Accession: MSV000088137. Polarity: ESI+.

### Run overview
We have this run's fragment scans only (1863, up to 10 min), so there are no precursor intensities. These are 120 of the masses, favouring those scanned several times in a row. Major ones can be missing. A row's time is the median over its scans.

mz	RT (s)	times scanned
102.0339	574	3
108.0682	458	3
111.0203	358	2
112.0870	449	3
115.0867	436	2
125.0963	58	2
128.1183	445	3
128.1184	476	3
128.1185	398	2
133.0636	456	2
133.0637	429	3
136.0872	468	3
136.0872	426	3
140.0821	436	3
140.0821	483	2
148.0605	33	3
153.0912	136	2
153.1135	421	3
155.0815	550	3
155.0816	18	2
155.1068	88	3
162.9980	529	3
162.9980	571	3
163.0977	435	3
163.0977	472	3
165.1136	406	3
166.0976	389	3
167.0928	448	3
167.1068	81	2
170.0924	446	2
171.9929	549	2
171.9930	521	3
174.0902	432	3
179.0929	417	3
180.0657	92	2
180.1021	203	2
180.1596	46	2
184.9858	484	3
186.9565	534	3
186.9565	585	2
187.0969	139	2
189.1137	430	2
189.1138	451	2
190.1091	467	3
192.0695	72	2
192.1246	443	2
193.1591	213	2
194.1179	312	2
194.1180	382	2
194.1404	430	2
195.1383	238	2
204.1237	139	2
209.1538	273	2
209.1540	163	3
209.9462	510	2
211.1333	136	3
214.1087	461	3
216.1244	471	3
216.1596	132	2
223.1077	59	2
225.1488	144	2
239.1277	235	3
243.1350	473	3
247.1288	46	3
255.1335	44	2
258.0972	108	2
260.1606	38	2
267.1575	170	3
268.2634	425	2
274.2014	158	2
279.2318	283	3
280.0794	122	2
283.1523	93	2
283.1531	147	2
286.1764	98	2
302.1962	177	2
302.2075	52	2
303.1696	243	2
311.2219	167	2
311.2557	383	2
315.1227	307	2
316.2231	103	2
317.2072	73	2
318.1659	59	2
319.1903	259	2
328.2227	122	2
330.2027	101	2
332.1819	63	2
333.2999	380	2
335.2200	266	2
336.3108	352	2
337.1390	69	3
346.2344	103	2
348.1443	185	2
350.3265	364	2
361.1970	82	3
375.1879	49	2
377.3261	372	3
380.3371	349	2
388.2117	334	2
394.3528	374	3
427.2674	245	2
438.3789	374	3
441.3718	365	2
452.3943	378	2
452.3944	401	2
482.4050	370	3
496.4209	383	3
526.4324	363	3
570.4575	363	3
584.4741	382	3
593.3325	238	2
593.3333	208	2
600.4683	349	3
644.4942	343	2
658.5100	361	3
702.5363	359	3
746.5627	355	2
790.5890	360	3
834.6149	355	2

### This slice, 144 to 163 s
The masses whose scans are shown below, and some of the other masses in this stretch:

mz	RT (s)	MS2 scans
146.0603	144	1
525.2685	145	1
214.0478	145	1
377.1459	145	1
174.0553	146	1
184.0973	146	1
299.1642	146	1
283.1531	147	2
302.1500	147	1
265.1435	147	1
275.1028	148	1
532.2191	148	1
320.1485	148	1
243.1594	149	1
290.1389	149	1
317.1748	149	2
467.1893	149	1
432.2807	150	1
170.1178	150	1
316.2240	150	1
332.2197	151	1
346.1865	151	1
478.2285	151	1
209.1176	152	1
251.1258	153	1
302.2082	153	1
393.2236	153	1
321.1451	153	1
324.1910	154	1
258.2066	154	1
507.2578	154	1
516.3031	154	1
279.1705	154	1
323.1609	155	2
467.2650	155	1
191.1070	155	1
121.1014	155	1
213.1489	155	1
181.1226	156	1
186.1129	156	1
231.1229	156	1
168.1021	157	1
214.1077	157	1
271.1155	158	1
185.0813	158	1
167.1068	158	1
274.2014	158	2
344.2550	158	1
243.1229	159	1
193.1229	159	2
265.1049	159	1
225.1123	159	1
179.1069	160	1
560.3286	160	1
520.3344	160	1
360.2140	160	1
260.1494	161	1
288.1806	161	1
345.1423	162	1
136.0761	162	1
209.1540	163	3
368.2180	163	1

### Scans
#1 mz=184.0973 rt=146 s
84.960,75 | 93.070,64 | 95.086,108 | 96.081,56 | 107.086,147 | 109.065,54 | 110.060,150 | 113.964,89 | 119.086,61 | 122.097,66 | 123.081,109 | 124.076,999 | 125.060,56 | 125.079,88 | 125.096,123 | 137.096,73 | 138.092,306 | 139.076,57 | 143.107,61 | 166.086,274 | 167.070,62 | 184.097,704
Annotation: Ion C9H14NO3+, likely [M+H]+ of C9H13NO3; structure open.
Structure candidates for C9H13NO3 [M+H]+, most likely first:
CC1(C)OC(=O)C2C(=O)NCCC21: 7%
O=C(O)CC12CCCN1C(=O)CC2 (in silico): 4%
other: 89%
Fragment ions:
93.070 C7H9+ (C2H5NO3 lost)
95.086 C7H11+ (C2H3NO3 lost)
96.081 C6H10N+ (C3H4O3 lost)
107.086 C8H11+ (CH3NO3 lost)
109.065 C7H9O+ (C2H5NO2 lost)
110.060 C6H8NO+ (C3H6O2 lost)
122.097 C8H12N+ (CH2O3 lost)
123.081 C8H11O+ (CH3NO2 lost)
124.076 C7H10NO+ (C2H4O2 lost)
125.060 C7H9O2+ (C2H5NO lost)
125.096 C8H13O+ (CHNO2 lost)
138.092 C8H12NO+ (CH2O2 lost)
139.076 C8H11O2+ (CH3NO lost)
166.086 C9H12NO2+ (H2O lost)
167.070 C9H11O3+ (NH3 lost)
184.097 C9H14NO3+ precursor

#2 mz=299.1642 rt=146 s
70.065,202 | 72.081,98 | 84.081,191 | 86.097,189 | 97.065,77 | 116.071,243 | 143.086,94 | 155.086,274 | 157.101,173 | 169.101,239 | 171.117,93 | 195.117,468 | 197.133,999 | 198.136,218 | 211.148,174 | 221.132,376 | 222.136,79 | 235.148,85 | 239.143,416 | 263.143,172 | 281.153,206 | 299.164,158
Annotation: The ion is best explained as C19H23O3+.
Fragment ions:
97.065 C6H9O+
143.086 C11H11+
155.086 C12H11+
157.101 C12H13+
169.101 C13H13+
171.117 C13H15+
195.117 C15H15+
197.133 C15H17+
211.148 C16H19+ (C3H4O3 lost)
221.132 C17H17+ (C2H6O3 lost)
235.148 C18H19+ (CH2O2 + H2O lost)
239.143 C17H19O+ (C2H4O2 lost)
263.143 C19H19O+ (2 H2O lost)
281.153 C19H21O2+ (H2O lost)
299.164 C19H23O3+ precursor

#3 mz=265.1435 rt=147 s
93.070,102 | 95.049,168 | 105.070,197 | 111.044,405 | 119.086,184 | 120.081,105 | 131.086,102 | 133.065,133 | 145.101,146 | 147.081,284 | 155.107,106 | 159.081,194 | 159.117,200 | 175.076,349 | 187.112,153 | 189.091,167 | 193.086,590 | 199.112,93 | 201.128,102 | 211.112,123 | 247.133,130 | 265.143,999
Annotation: Formula only (level 4): ion C15H21O4+; adduct uncertain.
Fragment ions:
93.070 C7H9+
95.049 C6H7O+
105.070 C8H9+
111.044 C6H7O2+
119.086 C9H11+
131.086 C10H11+
133.065 C9H9O+
145.101 C11H13+
147.081 C10H11O+
155.107 C9H15O2+
159.081 C11H11O+
159.117 C12H15+
175.076 C11H11O2+ (C4H10O2 lost)
187.112 C13H15O+ (C2H6O3 lost)
189.091 C12H13O2+ (C3H8O2 lost)
193.086 C11H13O3+ (C4H8O lost)
199.112 C14H15O+
201.128 C14H17O+ (CH2O2 + H2O lost)
211.112 C15H15O+ (3 H2O lost)
247.133 C15H19O3+ (H2O lost)
265.143 C15H21O4+ precursor

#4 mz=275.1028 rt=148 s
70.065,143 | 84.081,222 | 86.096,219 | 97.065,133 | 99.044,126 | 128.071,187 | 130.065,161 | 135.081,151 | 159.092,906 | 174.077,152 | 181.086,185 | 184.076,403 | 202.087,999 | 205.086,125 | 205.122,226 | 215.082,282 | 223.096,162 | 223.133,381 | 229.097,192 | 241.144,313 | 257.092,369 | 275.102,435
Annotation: Formula C14H14N2O4 ([M+H]+), rings plus double bonds: 9. No structure assigned.
Fragment ions:
70.065 C4H8N+
84.081 C5H10N+
97.065 C6H9O+
99.044 C5H7O2+
128.071 C6H10NO2+
130.065 C9H8N+
135.081 C9H11O+
159.092 C10H11N2+
181.086 C10H13O3+ (C4H2N2O lost)
184.076 C12H10NO+ (C2H5NO3 lost)
202.087 C12H12NO2+ (C2H3NO2 lost)
205.086 C12H13O3+ (C2H2N2O lost)
215.082 C12H11N2O2+ (C2H4O2 lost)
229.097 C13H13N2O2+ (CH2O2 lost)
257.092 C14H13N2O3+ (H2O lost)
275.102 C14H15N2O4+ precursor

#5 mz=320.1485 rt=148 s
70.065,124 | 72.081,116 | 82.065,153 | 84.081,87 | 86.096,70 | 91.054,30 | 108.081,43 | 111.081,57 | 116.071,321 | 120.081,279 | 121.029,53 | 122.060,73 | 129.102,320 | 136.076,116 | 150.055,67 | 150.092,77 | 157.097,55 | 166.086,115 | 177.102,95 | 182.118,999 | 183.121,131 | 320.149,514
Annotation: Best ion formula, uncertain: C17H22NO5+.
Structure candidates for C17H21NO5 [M+H]+, most likely first:
COC(=O)C1C(OC(=O)c2cccc(O)c2)CC2CCC1N2C: 38%
COC(=O)C1C(OC(=O)c2ccc(O)cc2)CC2CCC1N2C: 15%
other: 47%
Fragment ions:
70.065 C4H8N+
72.081 C4H10N+
82.065 C5H8N+
84.081 C5H10N+
86.096 C5H12N+
108.081 C7H10N+
111.081 C7H11O+
116.071 C5H10NO2+
120.081 C8H10N+
121.029 C7H5O2+
122.060 C7H8NO+
136.076 C8H10NO+
150.055 C8H8NO2+
150.092 C9H12NO+
166.086 C9H12NO2+
182.118 C10H16NO2+
320.149 C17H22NO5+ precursor

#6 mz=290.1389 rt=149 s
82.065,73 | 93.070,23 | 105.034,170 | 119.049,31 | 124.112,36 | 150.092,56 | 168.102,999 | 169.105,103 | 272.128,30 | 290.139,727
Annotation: [M+H]+, C16H19NO4, N1(C)C2CCC1C(C(=O)O)C(OC(=O)c1ccccc1)C2, Benzoylecgonine [level 2] Regioisomers cannot be ruled out by MS2. Class: Benzenoids > Benzene and substituted derivatives.
Fragment ions:
82.065 C5H8N+
93.070 C7H9+
105.034 C7H5O+ benzoyl
119.049 C8H7O+
124.112 C8H14N+
150.092 C9H12NO+
168.102 C9H14NO2+
272.128 C16H18NO3+ (H2O lost)
290.139 C16H20NO4+ precursor

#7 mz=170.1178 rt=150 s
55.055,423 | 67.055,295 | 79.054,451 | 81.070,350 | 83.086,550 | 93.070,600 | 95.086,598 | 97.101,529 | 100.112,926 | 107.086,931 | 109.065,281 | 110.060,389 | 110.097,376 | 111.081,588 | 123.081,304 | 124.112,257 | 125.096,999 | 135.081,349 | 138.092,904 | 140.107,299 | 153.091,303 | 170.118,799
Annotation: Ion formula C9H16NO2+; adduct and structure open.
Fragment ions:
55.055 C4H7+
67.055 C5H7+
79.054 C6H7+ (C3H9NO2 lost)
81.070 C6H9+ (C3H7NO2 lost)
83.086 C6H11+ (C3H5NO2 lost)
93.070 C7H9+ (C2H7NO2 lost)
95.086 C7H11+ (C2H5NO2 lost)
97.101 C7H13+ (C2H3NO2 lost)
100.112 C6H14N+ (C3H2O2 lost)
107.086 C8H11+ (CH5NO2 lost)
109.065 C7H9O+ (C2H7NO lost)
110.060 C6H8NO+ (C3H8O lost)
110.097 C7H12N+ (C2H4O2 lost)
111.081 C7H11O+ (C2H5NO lost)
123.081 C8H11O+ (CH5NO lost)
124.112 C8H14N+ (CH2O2 lost)
125.096 C8H13O+ (CH3NO lost)
135.081 C9H11O+ (H2O + NH3 lost)
138.092 C8H12NO+ (CH4O lost)
140.107 C8H14NO+ (CH2O lost)
153.091 C9H13O2+ (NH3 lost)
170.118 C9H16NO2+ precursor

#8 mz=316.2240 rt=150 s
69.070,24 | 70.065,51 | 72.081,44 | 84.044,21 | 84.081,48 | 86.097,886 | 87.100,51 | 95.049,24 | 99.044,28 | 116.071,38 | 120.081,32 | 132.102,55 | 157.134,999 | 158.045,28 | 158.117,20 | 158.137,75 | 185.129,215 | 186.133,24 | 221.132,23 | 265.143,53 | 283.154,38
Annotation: Ion C15H30N3O4+, likely [M+H]+ of C15H29N3O4; structure open.
Structure candidates for C15H29N3O4 [M+H]+, most likely first:
Ala-Ile-Ile, CCC(C)C(NC(=O)C(NC(=O)C(C)N)C(C)CC)C(=O)O: 8%
Ala-Ile-Leu, CCC(C)C(NC(=O)C(C)N)C(=O)NC(CC(C)C)C(=O)O: 6%
Ala-Leu-Ile, CCC(C)C(NC(=O)C(CC(C)C)NC(=O)C(C)N)C(=O)O: 5%
Ala-Leu-Leu, CC(C)CC(NC(=O)C(CC(C)C)NC(=O)C(C)N)C(=O)O: 3%
other: 78%
Fragment ions:
70.065 C4H8N+
72.081 C4H10N+
84.081 C5H10N+
86.097 C5H12N+
132.102 C6H14NO2+
157.134 C8H17N2O+
185.129 C9H17N2O2+

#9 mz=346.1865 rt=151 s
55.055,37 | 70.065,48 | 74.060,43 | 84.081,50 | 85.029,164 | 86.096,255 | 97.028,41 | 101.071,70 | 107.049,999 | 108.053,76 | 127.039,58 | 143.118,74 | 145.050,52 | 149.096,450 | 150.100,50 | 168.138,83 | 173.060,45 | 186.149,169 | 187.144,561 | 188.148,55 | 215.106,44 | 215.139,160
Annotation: Ion formula C16H28NO7+; adduct and structure open.
Fragment ions:
85.029 C4H5O2+
97.028 C5H5O2+
107.049 C7H7O+
127.039 C6H7O3+
145.050 C6H9O4+
149.096 C10H13O+
168.138 C10H18NO+
173.060 C11H9O2+
186.149 C10H20NO2+
215.106 C14H15O2+

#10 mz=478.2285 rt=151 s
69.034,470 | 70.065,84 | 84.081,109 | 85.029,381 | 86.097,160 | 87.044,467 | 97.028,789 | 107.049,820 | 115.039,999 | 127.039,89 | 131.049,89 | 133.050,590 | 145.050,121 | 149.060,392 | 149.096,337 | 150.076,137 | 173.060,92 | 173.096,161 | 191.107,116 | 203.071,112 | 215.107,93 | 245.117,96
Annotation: Ion formula C21H36NO11+; adduct and structure open. Class: Fatty Acyls.
Fragment ions:
69.034 C4H5O+
85.029 C4H5O2+
87.044 C4H7O2+
97.028 C5H5O2+
107.049 C7H7O+
115.039 C5H7O3+
127.039 C6H7O3+
131.049 C9H7O+
133.050 C5H9O4+
145.050 C6H9O4+
149.060 C9H9O2+
149.096 C10H13O+
150.076 C5H12NO4+
173.060 C11H9O2+
173.096 C12H13O+
191.107 C12H15O2+
203.071 C12H11O3+
215.107 C14H15O2+
245.117 C15H17O3+

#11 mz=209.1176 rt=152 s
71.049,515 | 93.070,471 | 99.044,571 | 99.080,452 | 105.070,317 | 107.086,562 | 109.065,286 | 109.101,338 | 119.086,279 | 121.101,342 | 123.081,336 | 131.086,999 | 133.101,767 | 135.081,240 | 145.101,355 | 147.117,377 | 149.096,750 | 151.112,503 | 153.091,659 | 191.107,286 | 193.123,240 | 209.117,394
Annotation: Ion formula C12H17O3+; adduct and structure open.
Fragment ions:
71.049 C4H7O+
93.070 C7H9+
99.044 C5H7O2+
99.080 C6H11O+
105.070 C8H9+
107.086 C8H11+
109.065 C7H9O+
109.101 C8H13+
119.086 C9H11+ (C3H6O3 lost)
121.101 C9H13+ (C3H4O3 lost)
123.081 C8H11O+ (C4H6O2 lost)
131.086 C10H11+ (C2H6O3 lost)
133.101 C10H13+ (C2H4O3 lost)
135.081 C9H11O+ (C3H6O2 lost)
145.101 C11H13+ (CH2O2 + H2O lost)
147.117 C11H15+ (CH2O3 lost)
149.096 C10H13O+ (C2H4O2 lost)
151.112 C10H15O+ (C2H2O2 lost)
153.091 C9H13O2+ (C3H4O lost)
191.107 C12H15O2+ (H2O lost)
209.117 C12H17O3+ precursor

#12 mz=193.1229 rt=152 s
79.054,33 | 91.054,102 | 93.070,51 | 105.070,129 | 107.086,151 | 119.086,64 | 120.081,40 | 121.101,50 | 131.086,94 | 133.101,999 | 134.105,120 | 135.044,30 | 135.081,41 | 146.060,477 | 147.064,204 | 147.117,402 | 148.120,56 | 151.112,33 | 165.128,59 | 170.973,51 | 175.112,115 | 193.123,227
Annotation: Ion formula C12H17O2+; adduct and structure open.
Fragment ions:
91.054 C7H7+
93.070 C7H9+
105.070 C8H9+ (C4H8O2 lost)
107.086 C8H11+ (C4H6O2 lost)
119.086 C9H11+ (C3H6O2 lost)
121.101 C9H13+ (C3H4O2 lost)
131.086 C10H11+ (C2H6O2 lost)
133.101 C10H13+ (C2H4O2 lost)
135.081 C9H11O+ (C3H6O lost)
147.117 C11H15+ (CH2O2 lost)
165.128 C11H17O+ (CO lost)
175.112 C12H15O+ (H2O lost)
193.123 C12H17O2+ precursor

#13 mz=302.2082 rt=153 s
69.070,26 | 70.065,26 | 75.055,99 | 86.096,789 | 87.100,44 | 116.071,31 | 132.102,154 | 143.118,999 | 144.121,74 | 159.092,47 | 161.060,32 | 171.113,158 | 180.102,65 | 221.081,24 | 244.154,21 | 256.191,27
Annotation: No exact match. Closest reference: ValylIsoleucine, CCC(C)C(NC(=O)C(N)C(C)C)C(=O)O ([M+H]+ 231.1703), shifted by +71.0371 (+C3H5NO). So [M+H]+ of C14H27N3O4. The link is tentative.
Fragment ions:
70.065 C4H8N+
86.096 C5H12N+
116.071 C5H10NO2+
132.102 C6H14NO2+
143.118 C7H15N2O+

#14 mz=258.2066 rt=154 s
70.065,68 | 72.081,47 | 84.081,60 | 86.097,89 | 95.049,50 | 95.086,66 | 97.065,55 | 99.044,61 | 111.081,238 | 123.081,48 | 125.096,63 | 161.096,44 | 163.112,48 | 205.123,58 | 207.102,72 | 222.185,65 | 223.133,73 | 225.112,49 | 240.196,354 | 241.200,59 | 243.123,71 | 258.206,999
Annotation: Ion C14H28NO3+, likely [M+H]+ of C14H27NO3; structure open.
Structure candidates for C14H27NO3 [M+H]+, most likely first:
CC1NC(CCCCCCCC(=O)O)CCC1O: 12%
other: 88%
Fragment ions:
70.065 C4H8N+
72.081 C4H10N+
84.081 C5H10N+
86.097 C5H12N+
95.049 C6H7O+
95.086 C7H11+
97.065 C6H9O+
99.044 C5H7O2+
111.081 C7H11O+
123.081 C8H11O+
125.096 C8H13O+
163.112 C11H15O+
222.185 C14H24NO+ (2 H2O lost)
240.196 C14H26NO2+ (H2O lost)
258.206 C14H28NO3+ precursor

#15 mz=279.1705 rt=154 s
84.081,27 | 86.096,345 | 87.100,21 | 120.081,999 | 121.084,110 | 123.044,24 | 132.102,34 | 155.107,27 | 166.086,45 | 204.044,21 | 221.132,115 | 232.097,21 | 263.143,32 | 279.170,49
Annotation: Tentative: H-Phe-Leu-OH (C15H22N2O3, [M+H]+), CC(C)CC(NC(=O)C(N)Cc1ccccc1)C(=O)O, or a close isomer. The isomer Phenylalanylisoleucine (CCC(C)C(NC(=O)C(N)Cc1ccccc1)C(=O)O) fits about as well. Belongs to Organic acids and derivatives / Carboxylic acids and derivatives.
Fragment ions:
84.081 C5H10N+
86.096 C5H12N+
120.081 C8H10N+
132.102 C6H14NO2+
279.170 C15H23N2O3+ precursor

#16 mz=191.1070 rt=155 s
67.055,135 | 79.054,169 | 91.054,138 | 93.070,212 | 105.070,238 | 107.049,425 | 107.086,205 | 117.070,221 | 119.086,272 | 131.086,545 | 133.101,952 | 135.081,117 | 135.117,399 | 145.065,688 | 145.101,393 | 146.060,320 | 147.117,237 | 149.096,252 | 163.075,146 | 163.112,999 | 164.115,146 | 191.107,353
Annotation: Ion formula C12H15O2+; adduct and structure open.
Fragment ions:
67.055 C5H7+
79.054 C6H7+
91.054 C7H7+
93.070 C7H9+ (C5H6O2 lost)
105.070 C8H9+ (C4H6O2 lost)
107.049 C7H7O+ (C5H8O lost)
107.086 C8H11+ (C4H4O2 lost)
117.070 C9H9+ (C3H6O2 lost)
119.086 C9H11+ (C3H4O2 lost)
131.086 C10H11+ (C2H4O2 lost)
133.101 C10H13+ (C2H2O2 lost)
135.081 C9H11O+ (C3H4O lost)
135.117 C10H15+ (C2O2 lost)
145.065 C10H9O+ (C2H6O lost)
145.101 C11H13+ (CH2O2 lost)
147.117 C11H15+ (CO2 lost)
149.096 C10H13O+ (C2H2O lost)
163.075 C10H11O2+ (C2H4 lost)
163.112 C11H15O+ (CO lost)
191.107 C12H15O2+ precursor

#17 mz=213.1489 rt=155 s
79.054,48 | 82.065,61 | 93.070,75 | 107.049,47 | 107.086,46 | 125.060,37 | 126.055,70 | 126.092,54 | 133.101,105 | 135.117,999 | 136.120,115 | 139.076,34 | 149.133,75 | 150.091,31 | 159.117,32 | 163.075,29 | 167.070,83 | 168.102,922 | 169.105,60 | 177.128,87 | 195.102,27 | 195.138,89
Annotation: Ion C12H21O3+, likely [M+H]+ of C12H20O3; structure open.
Structure candidates for C12H20O3 [M+H]+, most likely first:
cucurbic acid, CCC=CCC1C(O)CCC1CC(=O)O: 39%
other: 61%
Fragment ions:
79.054 C6H7+
93.070 C7H9+
107.049 C7H7O+
107.086 C8H11+
133.101 C10H13+
135.117 C10H15+ (C2H6O3 lost)
149.133 C11H17+ (CH2O2 + H2O lost)
177.128 C12H17O+ (2 H2O lost)
195.138 C12H19O2+ (H2O lost)

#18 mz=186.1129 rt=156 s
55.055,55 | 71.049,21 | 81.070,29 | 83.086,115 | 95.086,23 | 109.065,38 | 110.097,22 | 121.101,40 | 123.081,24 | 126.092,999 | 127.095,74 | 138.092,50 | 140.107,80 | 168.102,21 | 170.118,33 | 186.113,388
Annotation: Ion C9H16NO3+, likely [M+H]+ of C9H15NO3; structure open.
Fragment ions:
55.055 C4H7+
83.086 C6H11+
126.092 C7H12NO+ (C2H4O2 lost)
138.092 C8H12NO+ (CH4O2 lost)
140.107 C8H14NO+ (CH2O2 lost)
186.113 C9H16NO3+ precursor

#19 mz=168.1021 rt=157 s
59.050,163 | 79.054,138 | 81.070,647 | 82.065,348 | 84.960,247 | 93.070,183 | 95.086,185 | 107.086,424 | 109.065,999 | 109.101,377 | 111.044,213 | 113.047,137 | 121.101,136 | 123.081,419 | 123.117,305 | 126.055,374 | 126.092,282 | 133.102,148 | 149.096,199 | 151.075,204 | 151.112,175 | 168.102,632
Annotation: Ion formula C9H14NO2+; adduct and structure open.
Fragment ions:
59.050 C3H7O+
79.054 C6H7+ (C3H7NO2 lost)
81.070 C6H9+ (C3H5NO2 lost)
82.065 C5H8N+ (C4H6O2 lost)
93.070 C7H9+ (C2H5NO2 lost)
95.086 C7H11+ (C2H3NO2 lost)
107.086 C8H11+ (CH3NO2 lost)
109.065 C7H9O+ (C2H5NO lost)
109.101 C8H13+ (CHNO2 lost)
111.044 C6H7O2+ (C3H7N lost)
123.081 C8H11O+ (CH3NO lost)
126.055 C6H8NO2+ (C3H6 lost)
126.092 C7H12NO+ (C2H2O lost)
151.075 C9H11O2+ (NH3 lost)
168.102 C9H14NO2+ precursor

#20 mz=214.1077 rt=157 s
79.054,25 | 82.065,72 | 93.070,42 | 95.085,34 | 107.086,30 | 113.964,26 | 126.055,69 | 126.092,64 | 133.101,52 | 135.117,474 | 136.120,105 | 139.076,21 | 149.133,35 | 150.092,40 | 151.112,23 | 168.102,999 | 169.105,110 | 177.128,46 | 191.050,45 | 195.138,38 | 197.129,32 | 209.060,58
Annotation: Ion C10H16NO4+, likely [M+H]+ of C10H15NO4; structure open. Class: Carboxylic acids and derivatives.
Structure candidates for C10H15NO4 [M+H]+, most likely first:
kainic acid, C=C(C)C1CNC(C(=O)O)C1CC(=O)O: 37%
CC1(C)OC(=O)CC2C(C(=O)O)NCC21: 10%
other: 53%
Fragment ions:
82.065 C5H8N+
93.070 C7H9+
126.055 C6H8NO2+ (C4H8O2 lost)
126.092 C7H12NO+ (C3H4O3 lost)
168.102 C9H14NO2+ (CH2O2 lost)

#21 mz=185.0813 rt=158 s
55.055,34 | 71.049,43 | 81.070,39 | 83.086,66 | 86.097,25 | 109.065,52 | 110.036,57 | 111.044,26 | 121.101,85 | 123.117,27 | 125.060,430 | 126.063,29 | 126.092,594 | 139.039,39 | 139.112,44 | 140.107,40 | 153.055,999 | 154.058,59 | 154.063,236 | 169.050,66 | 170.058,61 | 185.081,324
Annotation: Ion C9H13O4+, likely [M+H]+ of C9H12O4; structure open.
Structure candidates for C9H12O4 [M+H]+, most likely first:
2,4,5-trimethoxyphenol, COc1cc(OC)c(OC)cc1O: 20%
3,4,5-Trimethoxyphenol, COc1cc(O)cc(OC)c1OC: 8%
other: 72%
Fragment ions:
71.049 C4H7O+
83.086 C6H11+
109.065 C7H9O+ (C2H4O3 lost)
125.060 C7H9O2+ (C2H4O2 lost)
153.055 C8H9O3+ (CH4O lost)
154.063 C8H10O3+•
169.050 C8H9O4+ (CH4 lost)
185.081 C9H13O4+ precursor

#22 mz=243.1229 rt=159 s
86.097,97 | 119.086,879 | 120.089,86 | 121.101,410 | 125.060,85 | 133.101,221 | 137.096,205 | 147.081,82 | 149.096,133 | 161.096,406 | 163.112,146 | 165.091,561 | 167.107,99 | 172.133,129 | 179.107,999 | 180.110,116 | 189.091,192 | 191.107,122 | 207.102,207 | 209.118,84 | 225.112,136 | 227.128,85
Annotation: Ion formula C12H19O5+; adduct and structure open.
Fragment ions:
119.086 C9H11+
121.101 C9H13+
125.060 C7H9O2+
133.101 C10H13+
137.096 C9H13O+
147.081 C10H11O+
149.096 C10H13O+ (C2H6O4 lost)
161.096 C11H13O+
163.112 C11H15O+ (CH4O4 lost)
165.091 C10H13O2+ (C2H6O3 lost)
167.107 C10H15O2+ (C2H4O3 lost)
179.107 C11H15O2+ (CH2O2 + H2O lost)
189.091 C12H13O2+ (3 H2O lost)
207.102 C12H15O3+ (2 H2O lost)
225.112 C12H17O4+ (H2O lost)

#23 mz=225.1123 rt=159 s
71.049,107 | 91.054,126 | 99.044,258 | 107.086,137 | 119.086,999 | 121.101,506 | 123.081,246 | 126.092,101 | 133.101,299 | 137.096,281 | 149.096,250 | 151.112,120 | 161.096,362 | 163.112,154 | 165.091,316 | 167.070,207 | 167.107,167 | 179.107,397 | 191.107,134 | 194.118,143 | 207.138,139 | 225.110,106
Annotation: Ion formula C12H17O4+; adduct and structure open.
Fragment ions:
71.049 C4H7O+
91.054 C7H7+
99.044 C5H7O2+
107.086 C8H11+
119.086 C9H11+
121.101 C9H13+
123.081 C8H11O+
133.101 C10H13+ (C2H4O4 lost)
137.096 C9H13O+ (C3H4O3 lost)
149.096 C10H13O+ (C2H4O3 lost)
151.112 C10H15O+ (C2H2O3 lost)
161.096 C11H13O+ (CH2O2 + H2O lost)
163.112 C11H15O+ (CH2O3 lost)
165.091 C10H13O2+ (C2H4O2 lost)
167.070 C9H11O3+ (C3H6O lost)
167.107 C10H15O2+ (C2H2O2 lost)
179.107 C11H15O2+ (CH2O2 lost)
225.110 C12H17O4+ precursor

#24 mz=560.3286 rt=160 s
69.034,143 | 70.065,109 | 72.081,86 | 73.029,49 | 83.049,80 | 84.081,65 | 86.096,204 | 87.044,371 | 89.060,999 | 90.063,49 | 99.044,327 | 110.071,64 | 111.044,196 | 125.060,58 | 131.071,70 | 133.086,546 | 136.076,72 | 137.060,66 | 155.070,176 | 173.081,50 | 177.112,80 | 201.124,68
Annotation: Ion formula C24H50NO13+; adduct and structure open.
Fragment ions:
69.034 C4H5O+
73.029 C3H5O2+
83.049 C5H7O+
87.044 C4H7O2+
89.060 C4H9O2+
99.044 C5H7O2+
111.044 C6H7O2+
125.060 C7H9O2+
131.071 C6H11O3+
133.086 C6H13O3+
137.060 C8H9O2+
155.070 C8H11O3+
173.081 C8H13O4+
177.112 C8H17O4+

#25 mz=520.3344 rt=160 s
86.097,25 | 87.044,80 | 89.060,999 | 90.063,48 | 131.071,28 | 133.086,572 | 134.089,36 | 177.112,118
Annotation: [M+NH4]+, C22H46O12, OCCOCCOCCOCCOCCOCCOCCOCCOCCOCCOCCO, undecaethylene glycol [level 2]. Belongs to Organic oxygen compounds > Organooxygen compounds.
Fragment ions:
87.044 C4H7O2+
89.060 C4H9O2+
131.071 C6H11O3+
133.086 C6H13O3+
177.112 C8H17O4+

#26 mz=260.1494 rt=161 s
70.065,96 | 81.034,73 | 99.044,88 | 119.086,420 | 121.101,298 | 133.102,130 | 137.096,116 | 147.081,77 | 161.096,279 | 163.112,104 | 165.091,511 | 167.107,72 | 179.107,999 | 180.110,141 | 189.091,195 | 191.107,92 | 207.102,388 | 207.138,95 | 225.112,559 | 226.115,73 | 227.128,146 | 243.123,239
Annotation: Ion formula C12H22NO5+; adduct and structure open.
Fragment ions:
81.034 C5H5O+
99.044 C5H7O2+
119.086 C9H11+
121.101 C9H13+
133.102 C10H13+
137.096 C9H13O+
147.081 C10H11O+
161.096 C11H13O+
163.112 C11H15O+
165.091 C10H13O2+
167.107 C10H15O2+ (C2H7NO3 lost)
179.107 C11H15O2+
189.091 C12H13O2+
207.102 C12H15O3+ (2 H2O + NH3 lost)
225.112 C12H17O4+ (H2O + NH3 lost)
243.123 C12H19O5+ (NH3 lost)

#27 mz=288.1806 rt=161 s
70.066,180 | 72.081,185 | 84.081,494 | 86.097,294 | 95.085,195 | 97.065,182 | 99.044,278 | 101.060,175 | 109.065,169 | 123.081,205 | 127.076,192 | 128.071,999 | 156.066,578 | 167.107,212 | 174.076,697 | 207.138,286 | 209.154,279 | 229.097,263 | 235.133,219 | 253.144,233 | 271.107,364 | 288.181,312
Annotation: Ion formula C14H26NO5+; adduct and structure open.
Fragment ions:
95.085 C7H11+
97.065 C6H9O+
99.044 C5H7O2+
101.060 C5H9O2+
109.065 C7H9O+
123.081 C8H11O+
127.076 C7H11O2+
156.066 C7H10NO3+
167.107 C10H15O2+
174.076 C7H12NO4+
207.138 C13H19O2+
209.154 C13H21O2+ (CH5NO3 lost)
235.133 C14H19O3+ (2 H2O + NH3 lost)
253.144 C14H21O4+ (H2O + NH3 lost)
288.181 C14H26NO5+ precursor

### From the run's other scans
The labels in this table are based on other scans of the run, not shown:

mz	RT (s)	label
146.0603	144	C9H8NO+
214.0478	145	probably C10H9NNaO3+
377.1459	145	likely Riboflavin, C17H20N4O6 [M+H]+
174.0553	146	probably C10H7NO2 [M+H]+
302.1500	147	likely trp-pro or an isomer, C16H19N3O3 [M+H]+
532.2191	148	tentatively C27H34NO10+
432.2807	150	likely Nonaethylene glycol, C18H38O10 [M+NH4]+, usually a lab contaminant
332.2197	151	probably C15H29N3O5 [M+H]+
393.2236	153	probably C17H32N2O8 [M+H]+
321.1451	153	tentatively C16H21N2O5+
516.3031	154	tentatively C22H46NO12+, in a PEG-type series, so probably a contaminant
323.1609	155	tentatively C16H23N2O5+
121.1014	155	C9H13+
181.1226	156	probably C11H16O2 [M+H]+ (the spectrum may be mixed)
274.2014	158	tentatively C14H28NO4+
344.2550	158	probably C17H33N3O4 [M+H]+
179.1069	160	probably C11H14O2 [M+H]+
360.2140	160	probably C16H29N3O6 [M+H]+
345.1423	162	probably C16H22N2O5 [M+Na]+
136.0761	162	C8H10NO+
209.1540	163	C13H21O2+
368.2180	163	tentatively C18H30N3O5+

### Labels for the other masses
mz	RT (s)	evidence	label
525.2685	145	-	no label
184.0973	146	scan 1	probably C9H13NO3 [M+H]+
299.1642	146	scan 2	C19H23O3+
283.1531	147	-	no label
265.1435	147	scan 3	C15H21O4+
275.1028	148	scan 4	probably C14H14N2O4 [M+H]+
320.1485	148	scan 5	tentatively C17H22NO5+
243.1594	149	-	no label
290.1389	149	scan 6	putatively Benzoylecgonine, C16H19NO4 [M+H]+
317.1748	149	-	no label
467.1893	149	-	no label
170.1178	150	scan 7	C9H16NO2+
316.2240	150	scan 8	probably C15H29N3O4 [M+H]+
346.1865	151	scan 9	C16H28NO7+
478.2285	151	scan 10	C21H36NO11+
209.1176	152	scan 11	C12H17O3+
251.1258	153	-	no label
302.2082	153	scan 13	probably C14H27N3O4 [M+H]+
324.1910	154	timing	probably [M+Na]+ of the molecule that gives 302.2082 (C14H27N3O4)
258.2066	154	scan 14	probably C14H27NO3 [M+H]+
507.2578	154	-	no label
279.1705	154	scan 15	tentatively H-Phe-Leu-OH or an isomer, C15H22N2O3 [M+H]+
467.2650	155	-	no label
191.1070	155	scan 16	C12H15O2+
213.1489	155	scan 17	probably C12H20O3 [M+H]+
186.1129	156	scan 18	probably C9H15NO3 [M+H]+
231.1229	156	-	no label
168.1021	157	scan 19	C9H14NO2+
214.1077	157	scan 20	probably C10H15NO4 [M+H]+
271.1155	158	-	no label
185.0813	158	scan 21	probably C9H12O4 [M+H]+
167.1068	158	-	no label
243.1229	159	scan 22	C12H19O5+
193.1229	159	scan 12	C12H17O2+
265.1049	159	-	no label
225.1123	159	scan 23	C12H17O4+
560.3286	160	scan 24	C24H50NO13+, in a PEG-type series, so probably a contaminant
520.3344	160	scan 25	putatively undecaethylene glycol, C22H46O12 [M+NH4]+, usually a lab contaminant
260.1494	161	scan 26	C12H22NO5+
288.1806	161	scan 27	C14H26NO5+

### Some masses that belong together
- At 153 s, 2 masses probably come from one molecule, C14H27N3O4: 302.2082 [M+H]+ and 324.1910 [M+Na]+.